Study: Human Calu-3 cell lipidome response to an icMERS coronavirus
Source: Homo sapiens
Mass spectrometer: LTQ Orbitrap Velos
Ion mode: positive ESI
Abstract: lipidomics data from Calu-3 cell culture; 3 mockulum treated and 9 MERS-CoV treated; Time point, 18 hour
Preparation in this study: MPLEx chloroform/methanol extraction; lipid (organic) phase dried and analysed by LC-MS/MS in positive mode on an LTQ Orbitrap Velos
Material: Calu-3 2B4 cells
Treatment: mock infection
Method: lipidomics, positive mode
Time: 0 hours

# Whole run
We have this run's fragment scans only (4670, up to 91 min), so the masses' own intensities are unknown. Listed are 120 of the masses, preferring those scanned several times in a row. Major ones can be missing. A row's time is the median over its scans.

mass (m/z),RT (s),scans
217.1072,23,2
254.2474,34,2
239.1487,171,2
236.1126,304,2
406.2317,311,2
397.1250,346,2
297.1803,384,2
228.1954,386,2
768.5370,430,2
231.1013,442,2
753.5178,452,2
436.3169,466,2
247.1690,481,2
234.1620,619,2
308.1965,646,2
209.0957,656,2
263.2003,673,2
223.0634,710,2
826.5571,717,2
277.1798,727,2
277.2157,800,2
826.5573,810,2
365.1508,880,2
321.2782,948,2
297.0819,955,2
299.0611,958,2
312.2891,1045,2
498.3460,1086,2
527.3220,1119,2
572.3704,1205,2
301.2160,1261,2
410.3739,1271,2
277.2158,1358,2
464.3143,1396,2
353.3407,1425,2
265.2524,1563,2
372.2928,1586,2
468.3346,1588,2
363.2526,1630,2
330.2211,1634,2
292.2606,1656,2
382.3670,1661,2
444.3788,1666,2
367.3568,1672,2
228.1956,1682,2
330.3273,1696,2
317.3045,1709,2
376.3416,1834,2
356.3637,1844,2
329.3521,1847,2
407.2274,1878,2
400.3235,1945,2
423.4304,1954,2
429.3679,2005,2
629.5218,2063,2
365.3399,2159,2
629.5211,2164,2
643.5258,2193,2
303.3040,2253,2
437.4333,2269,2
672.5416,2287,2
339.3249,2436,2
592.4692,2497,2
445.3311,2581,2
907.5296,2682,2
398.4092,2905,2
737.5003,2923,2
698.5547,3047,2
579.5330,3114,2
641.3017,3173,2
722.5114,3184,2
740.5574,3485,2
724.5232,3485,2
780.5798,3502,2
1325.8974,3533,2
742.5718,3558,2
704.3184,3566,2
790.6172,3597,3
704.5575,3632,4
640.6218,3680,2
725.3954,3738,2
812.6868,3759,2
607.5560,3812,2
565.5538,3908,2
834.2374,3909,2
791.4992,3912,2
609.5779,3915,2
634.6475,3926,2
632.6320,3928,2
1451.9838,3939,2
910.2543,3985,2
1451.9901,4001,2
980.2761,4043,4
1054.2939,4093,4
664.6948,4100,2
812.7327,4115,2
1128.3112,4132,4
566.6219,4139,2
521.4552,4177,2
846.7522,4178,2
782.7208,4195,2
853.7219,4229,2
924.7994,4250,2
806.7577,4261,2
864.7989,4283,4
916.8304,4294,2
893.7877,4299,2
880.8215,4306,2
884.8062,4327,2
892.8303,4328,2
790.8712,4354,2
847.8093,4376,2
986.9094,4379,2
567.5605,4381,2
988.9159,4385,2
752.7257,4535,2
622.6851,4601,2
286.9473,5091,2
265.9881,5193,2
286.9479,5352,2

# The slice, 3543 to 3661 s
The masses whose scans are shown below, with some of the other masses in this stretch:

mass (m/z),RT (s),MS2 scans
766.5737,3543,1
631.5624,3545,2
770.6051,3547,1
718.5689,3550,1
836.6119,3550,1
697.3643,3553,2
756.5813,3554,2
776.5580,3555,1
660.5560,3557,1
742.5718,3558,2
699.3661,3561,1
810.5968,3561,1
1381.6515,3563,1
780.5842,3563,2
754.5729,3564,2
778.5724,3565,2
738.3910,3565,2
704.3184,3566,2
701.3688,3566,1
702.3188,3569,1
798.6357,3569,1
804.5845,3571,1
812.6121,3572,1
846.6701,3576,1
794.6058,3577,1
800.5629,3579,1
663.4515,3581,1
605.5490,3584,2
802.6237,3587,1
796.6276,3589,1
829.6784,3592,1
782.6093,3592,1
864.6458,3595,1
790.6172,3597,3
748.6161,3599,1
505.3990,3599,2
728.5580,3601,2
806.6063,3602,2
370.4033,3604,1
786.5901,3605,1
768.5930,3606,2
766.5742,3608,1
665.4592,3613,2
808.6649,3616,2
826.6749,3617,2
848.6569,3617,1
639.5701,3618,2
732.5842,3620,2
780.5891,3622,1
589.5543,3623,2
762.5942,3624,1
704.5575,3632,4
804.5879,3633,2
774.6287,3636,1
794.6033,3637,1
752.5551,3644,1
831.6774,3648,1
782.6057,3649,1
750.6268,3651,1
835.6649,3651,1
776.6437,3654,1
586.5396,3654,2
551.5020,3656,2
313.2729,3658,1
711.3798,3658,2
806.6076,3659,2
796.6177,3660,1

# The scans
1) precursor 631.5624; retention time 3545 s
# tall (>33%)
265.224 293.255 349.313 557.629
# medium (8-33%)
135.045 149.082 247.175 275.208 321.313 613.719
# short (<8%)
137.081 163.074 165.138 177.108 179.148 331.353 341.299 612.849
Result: Best ion formula, uncertain: C41H75O4+. This scan alone may not settle the call. Some main peaks are unassigned, so the spectrum may be mixed.

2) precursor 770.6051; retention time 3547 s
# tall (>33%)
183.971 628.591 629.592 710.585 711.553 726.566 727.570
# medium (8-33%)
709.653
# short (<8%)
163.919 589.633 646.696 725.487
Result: Neutral losses: C2H4O2 to 710.585. Best ion formula, uncertain: C44H85NO7P+.

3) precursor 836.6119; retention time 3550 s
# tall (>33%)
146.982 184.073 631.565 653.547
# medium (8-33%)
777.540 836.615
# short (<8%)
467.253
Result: Neutral losses: C3H9N to 777.540. C46H88NNaO8P+; most likely C46H88NO8P as [M+Na]+. No structure assigned. (p = 0.82) Likely class: Glycerophospholipids. This scan alone may not settle the call.

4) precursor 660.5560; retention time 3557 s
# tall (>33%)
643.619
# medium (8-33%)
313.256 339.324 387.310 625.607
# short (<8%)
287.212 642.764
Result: Composition C41H74NO5+; not identified further. This scan alone may not settle the call. Some main peaks are unassigned, so the spectrum may be mixed.

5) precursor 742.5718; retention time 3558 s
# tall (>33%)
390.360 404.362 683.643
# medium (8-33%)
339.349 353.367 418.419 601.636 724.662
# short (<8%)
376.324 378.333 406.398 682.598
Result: Composition C42H81NO7P+; not identified further. This scan alone may not settle the call.

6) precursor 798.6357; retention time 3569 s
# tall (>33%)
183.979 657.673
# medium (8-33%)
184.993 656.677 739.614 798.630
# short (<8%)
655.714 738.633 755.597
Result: Best ion formula, uncertain: C46H89NO7P+. This scan alone may not settle the call.

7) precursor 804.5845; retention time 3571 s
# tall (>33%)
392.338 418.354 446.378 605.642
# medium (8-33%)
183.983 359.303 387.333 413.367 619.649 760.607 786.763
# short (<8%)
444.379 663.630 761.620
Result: Best ion formula, uncertain: C47H83NO7P+. This scan alone may not settle the call.

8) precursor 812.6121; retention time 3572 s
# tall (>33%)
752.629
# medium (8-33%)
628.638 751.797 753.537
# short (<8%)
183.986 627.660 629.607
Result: Neutral losses: C3H9N to 753.537. C46H87NO8P+; most likely C46H86NO8P as [M+H]+. No structure assigned. (p = 0.88) Likely class: Glycerophospholipids. This scan alone may not settle the call.

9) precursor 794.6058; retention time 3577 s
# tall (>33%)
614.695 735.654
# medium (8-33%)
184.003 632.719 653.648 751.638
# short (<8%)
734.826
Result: Best ion formula, uncertain: C46H85NO7P+. This scan alone may not settle the call. Some main peaks are unassigned, so the spectrum may be mixed.

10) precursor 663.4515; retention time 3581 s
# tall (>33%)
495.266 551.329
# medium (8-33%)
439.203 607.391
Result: Neutral losses: C4H8 to 607.391. [M+H]+ of C42H63O4P; probably Tris(2,4-di-tert-butylphenyl)phosphate, CC(C)(C)c1ccc(OP(=O)(Oc2ccc(C(C)(C)C)cc2C(C)(C)C)Oc2ccc(C(C)(C)C)cc2C(C)(C)C)c(C(C)(C)C)c1 or a near isomer. (p = 0.75). Likely class: Organic phosphoric acids and derivatives.
Candidates for C42H63O4P [M+H]+, with the chance of each:
- 40% Tris(2,4-di-tert-butylphenyl)phosphate, CC(C)(C)c1ccc(OP(=O)(Oc2ccc(C(C)(C)C)cc2C(C)(C)C)Oc2ccc(C(C)(C)C)cc2C(C)(C)C)c(C(C)(C)C)c1
- 4% tris(3,5-ditert-butylphenyl) phosphate, CC(C)(C)c1cc(OP(=O)(Oc2cc(C(C)(C)C)cc(C(C)(C)C)c2)Oc2cc(C(C)(C)C)cc(C(C)(C)C)c2)cc(C(C)(C)C)c1
- 56% other

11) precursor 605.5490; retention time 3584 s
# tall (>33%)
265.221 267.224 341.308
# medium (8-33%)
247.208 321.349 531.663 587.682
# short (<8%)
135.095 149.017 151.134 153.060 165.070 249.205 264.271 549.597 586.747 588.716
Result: Best ion formula, uncertain: C39H73O4+.

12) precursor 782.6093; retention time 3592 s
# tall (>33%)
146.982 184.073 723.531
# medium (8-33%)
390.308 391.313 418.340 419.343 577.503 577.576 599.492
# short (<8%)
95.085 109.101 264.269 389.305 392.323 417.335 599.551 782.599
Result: Low-mass fragments fit 109.101 C8H13+, 95.085 C7H11+. No confident formula. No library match.

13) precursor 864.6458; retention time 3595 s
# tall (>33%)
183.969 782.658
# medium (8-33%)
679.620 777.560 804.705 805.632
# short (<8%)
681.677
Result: Best ion formula, uncertain: C50H91NO8P+.

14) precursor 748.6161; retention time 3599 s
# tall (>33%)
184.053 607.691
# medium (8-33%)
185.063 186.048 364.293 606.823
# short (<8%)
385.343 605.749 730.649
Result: Best ion formula, uncertain: C42H87NO7P+. This scan alone may not settle the call. Some main peaks are unassigned, so the spectrum may be mixed.

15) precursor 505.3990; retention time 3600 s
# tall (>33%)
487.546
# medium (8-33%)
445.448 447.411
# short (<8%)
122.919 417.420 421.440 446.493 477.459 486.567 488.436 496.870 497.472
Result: Best ion formula, uncertain: C30H53N2O4+. This scan alone may not settle the call. Some main peaks are unassigned, so the spectrum may be mixed.

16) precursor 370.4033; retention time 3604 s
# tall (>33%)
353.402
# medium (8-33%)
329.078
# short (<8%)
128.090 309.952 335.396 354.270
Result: Best ion formula, uncertain: C24H52NO+. (p = 0.60)

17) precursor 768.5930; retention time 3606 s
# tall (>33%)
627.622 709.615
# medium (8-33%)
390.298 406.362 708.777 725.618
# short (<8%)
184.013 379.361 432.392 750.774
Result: Best ion formula, uncertain: C44H83NO7P+. This scan alone may not settle the call.

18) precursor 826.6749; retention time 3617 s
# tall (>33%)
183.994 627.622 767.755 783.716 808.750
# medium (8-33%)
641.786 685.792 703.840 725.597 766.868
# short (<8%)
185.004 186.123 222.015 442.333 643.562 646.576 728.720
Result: Best ion formula, uncertain: C48H92NO9+. This scan alone may not settle the call. Some main peaks are unassigned, so the spectrum may be mixed.

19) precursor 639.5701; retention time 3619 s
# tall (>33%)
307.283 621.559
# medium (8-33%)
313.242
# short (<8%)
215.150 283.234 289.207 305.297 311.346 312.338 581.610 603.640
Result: Neutral losses: H2O to 621.559. Best ion formula, uncertain: C43H75O3+. This scan alone may not settle the call. Some main peaks are unassigned, so the spectrum may be mixed.

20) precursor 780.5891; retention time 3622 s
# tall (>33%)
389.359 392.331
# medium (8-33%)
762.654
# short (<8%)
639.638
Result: Best ion formula, uncertain: C45H83NO7P+. (p = 0.78) Likely class: Glycerophospholipids.

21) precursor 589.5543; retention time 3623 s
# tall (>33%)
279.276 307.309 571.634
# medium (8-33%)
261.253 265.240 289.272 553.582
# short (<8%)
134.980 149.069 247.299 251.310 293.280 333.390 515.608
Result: Composition C39H73O3+; not identified further. This scan alone may not settle the call. Some main peaks are unassigned, so the spectrum may be mixed.

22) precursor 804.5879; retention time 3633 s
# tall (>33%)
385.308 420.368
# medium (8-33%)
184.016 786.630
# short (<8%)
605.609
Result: Composition C47H83NO7P+; not identified further. This scan alone may not settle the call.

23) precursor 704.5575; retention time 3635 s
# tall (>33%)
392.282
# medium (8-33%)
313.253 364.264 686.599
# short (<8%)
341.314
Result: Composition C39H79NO7P+; not identified further. This scan alone may not settle the call. Some main peaks are unassigned, so the spectrum may be mixed.

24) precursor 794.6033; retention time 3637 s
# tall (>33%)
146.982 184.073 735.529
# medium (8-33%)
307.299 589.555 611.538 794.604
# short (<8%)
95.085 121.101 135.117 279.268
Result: Neutral losses: C3H9N to 735.529. Peaks explained: 735.529 C41H77NaO7P+, 307.299 C21H39O+, 279.268 C19H35O+, 146.982 C2H5NaO4P+, 121.101 C9H13+, 95.085 C7H11+. Tentatively the lipid PC O-36:2 (C44H86NO7P, [M+Na]+). (p = 0.66)

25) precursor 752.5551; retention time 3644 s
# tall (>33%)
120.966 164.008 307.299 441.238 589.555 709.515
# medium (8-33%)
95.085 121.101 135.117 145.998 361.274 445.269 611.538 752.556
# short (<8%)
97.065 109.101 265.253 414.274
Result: Neutral losses: C2H8NO4P to 611.538. Low-mass fragments fit 135.117 C10H15+, 121.101 C9H13+, 109.101 C8H13+, 97.065 C6H9O+, 95.085 C7H11+. No confident formula. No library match.

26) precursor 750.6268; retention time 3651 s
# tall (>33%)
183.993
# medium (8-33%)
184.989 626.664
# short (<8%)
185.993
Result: Best ion formula, uncertain: C42H87NO7P+. What was isolated is the M+2 isotope of that ion.

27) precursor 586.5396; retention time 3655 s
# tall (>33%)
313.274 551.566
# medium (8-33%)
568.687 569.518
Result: Best ion formula, uncertain: C35H72NO5+.

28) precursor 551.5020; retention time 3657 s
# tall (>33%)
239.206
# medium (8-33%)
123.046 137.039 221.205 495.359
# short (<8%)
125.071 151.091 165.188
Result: Best ion formula, uncertain: C35H67O4+. This scan alone may not settle the call. Some main peaks are unassigned, so the spectrum may be mixed.

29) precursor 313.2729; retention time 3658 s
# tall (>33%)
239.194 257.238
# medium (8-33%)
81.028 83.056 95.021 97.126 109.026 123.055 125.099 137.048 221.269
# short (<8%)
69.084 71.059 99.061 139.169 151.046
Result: Best ion formula, uncertain: C19H37O3+. This scan alone may not settle the call. Some main peaks are unassigned, so the spectrum may be mixed.

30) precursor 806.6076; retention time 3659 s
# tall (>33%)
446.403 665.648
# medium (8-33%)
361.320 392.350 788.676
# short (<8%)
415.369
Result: Best ion formula, uncertain: C47H85NO7P+. This scan alone may not settle the call. (p = 0.83)

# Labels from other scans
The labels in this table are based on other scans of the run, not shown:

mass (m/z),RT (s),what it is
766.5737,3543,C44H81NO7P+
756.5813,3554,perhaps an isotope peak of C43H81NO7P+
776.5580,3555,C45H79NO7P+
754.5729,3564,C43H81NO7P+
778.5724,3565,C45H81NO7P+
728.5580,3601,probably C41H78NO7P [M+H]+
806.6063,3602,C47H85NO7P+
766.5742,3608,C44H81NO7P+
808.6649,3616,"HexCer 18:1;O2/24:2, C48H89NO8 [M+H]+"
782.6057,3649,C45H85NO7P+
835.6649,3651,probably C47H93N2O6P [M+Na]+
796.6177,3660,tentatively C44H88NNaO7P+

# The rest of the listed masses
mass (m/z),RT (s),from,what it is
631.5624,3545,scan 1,tentatively C41H75O4+ (the spectrum may be mixed)
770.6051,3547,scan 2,tentatively C44H85NO7P+
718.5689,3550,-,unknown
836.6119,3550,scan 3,probably C46H88NO8P [M+Na]+
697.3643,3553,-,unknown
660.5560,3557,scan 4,probably C41H74NO5+ (the spectrum may be mixed)
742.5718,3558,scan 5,probably C42H81NO7P+
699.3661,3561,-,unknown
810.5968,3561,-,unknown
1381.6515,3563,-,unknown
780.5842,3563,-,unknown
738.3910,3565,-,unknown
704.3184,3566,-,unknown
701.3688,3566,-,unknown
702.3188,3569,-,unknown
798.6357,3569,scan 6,tentatively C46H89NO7P+
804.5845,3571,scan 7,tentatively C47H83NO7P+
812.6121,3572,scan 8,probably C46H86NO8P [M+H]+
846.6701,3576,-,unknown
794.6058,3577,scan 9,tentatively C46H85NO7P+ (the spectrum may be mixed)
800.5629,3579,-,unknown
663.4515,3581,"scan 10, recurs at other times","likely Tris(2,4-di-tert-butylphenyl)phosphate or an isomer, C42H63O4P [M+H]+, usually a lab contaminant (perhaps background, or a peak's tail)"
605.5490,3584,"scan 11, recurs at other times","tentatively C39H73O4+ (perhaps background, or a peak's tail)"
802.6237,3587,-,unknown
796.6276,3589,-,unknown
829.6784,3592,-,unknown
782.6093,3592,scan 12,unknown
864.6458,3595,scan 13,tentatively C50H91NO8P+
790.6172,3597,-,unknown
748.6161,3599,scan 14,tentatively C42H87NO7P+ (the spectrum may be mixed)
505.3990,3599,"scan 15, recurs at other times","tentatively C30H53N2O4+ (the spectrum may be mixed) (perhaps background, or a peak's tail)"
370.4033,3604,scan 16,tentatively C24H52NO+
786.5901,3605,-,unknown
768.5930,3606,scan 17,tentatively C44H83NO7P+
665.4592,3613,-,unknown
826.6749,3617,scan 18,tentatively C48H92NO9+ (the spectrum may be mixed)
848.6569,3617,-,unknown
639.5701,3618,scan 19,tentatively C43H75O3+ (the spectrum may be mixed)
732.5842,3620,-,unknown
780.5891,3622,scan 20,tentatively C45H83NO7P+
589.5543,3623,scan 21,probably C39H73O3+ (the spectrum may be mixed)
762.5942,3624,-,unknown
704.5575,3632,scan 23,probably C39H79NO7P+ (the spectrum may be mixed)
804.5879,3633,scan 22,probably C47H83NO7P+
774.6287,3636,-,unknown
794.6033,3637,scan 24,"tentatively PC O-36:2, C44H86NO7P [M+Na]+"
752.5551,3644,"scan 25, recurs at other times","unknown (perhaps background, or a peak's tail)"
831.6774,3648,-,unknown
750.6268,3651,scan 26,perhaps an isotope peak of C42H87NO7P+
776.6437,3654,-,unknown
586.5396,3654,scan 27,tentatively C35H72NO5+
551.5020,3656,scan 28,tentatively C35H67O4+ (the spectrum may be mixed)
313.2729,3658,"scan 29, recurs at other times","tentatively C19H37O3+ (the spectrum may be mixed) (perhaps background, or a peak's tail)"
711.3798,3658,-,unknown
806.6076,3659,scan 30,tentatively C47H85NO7P+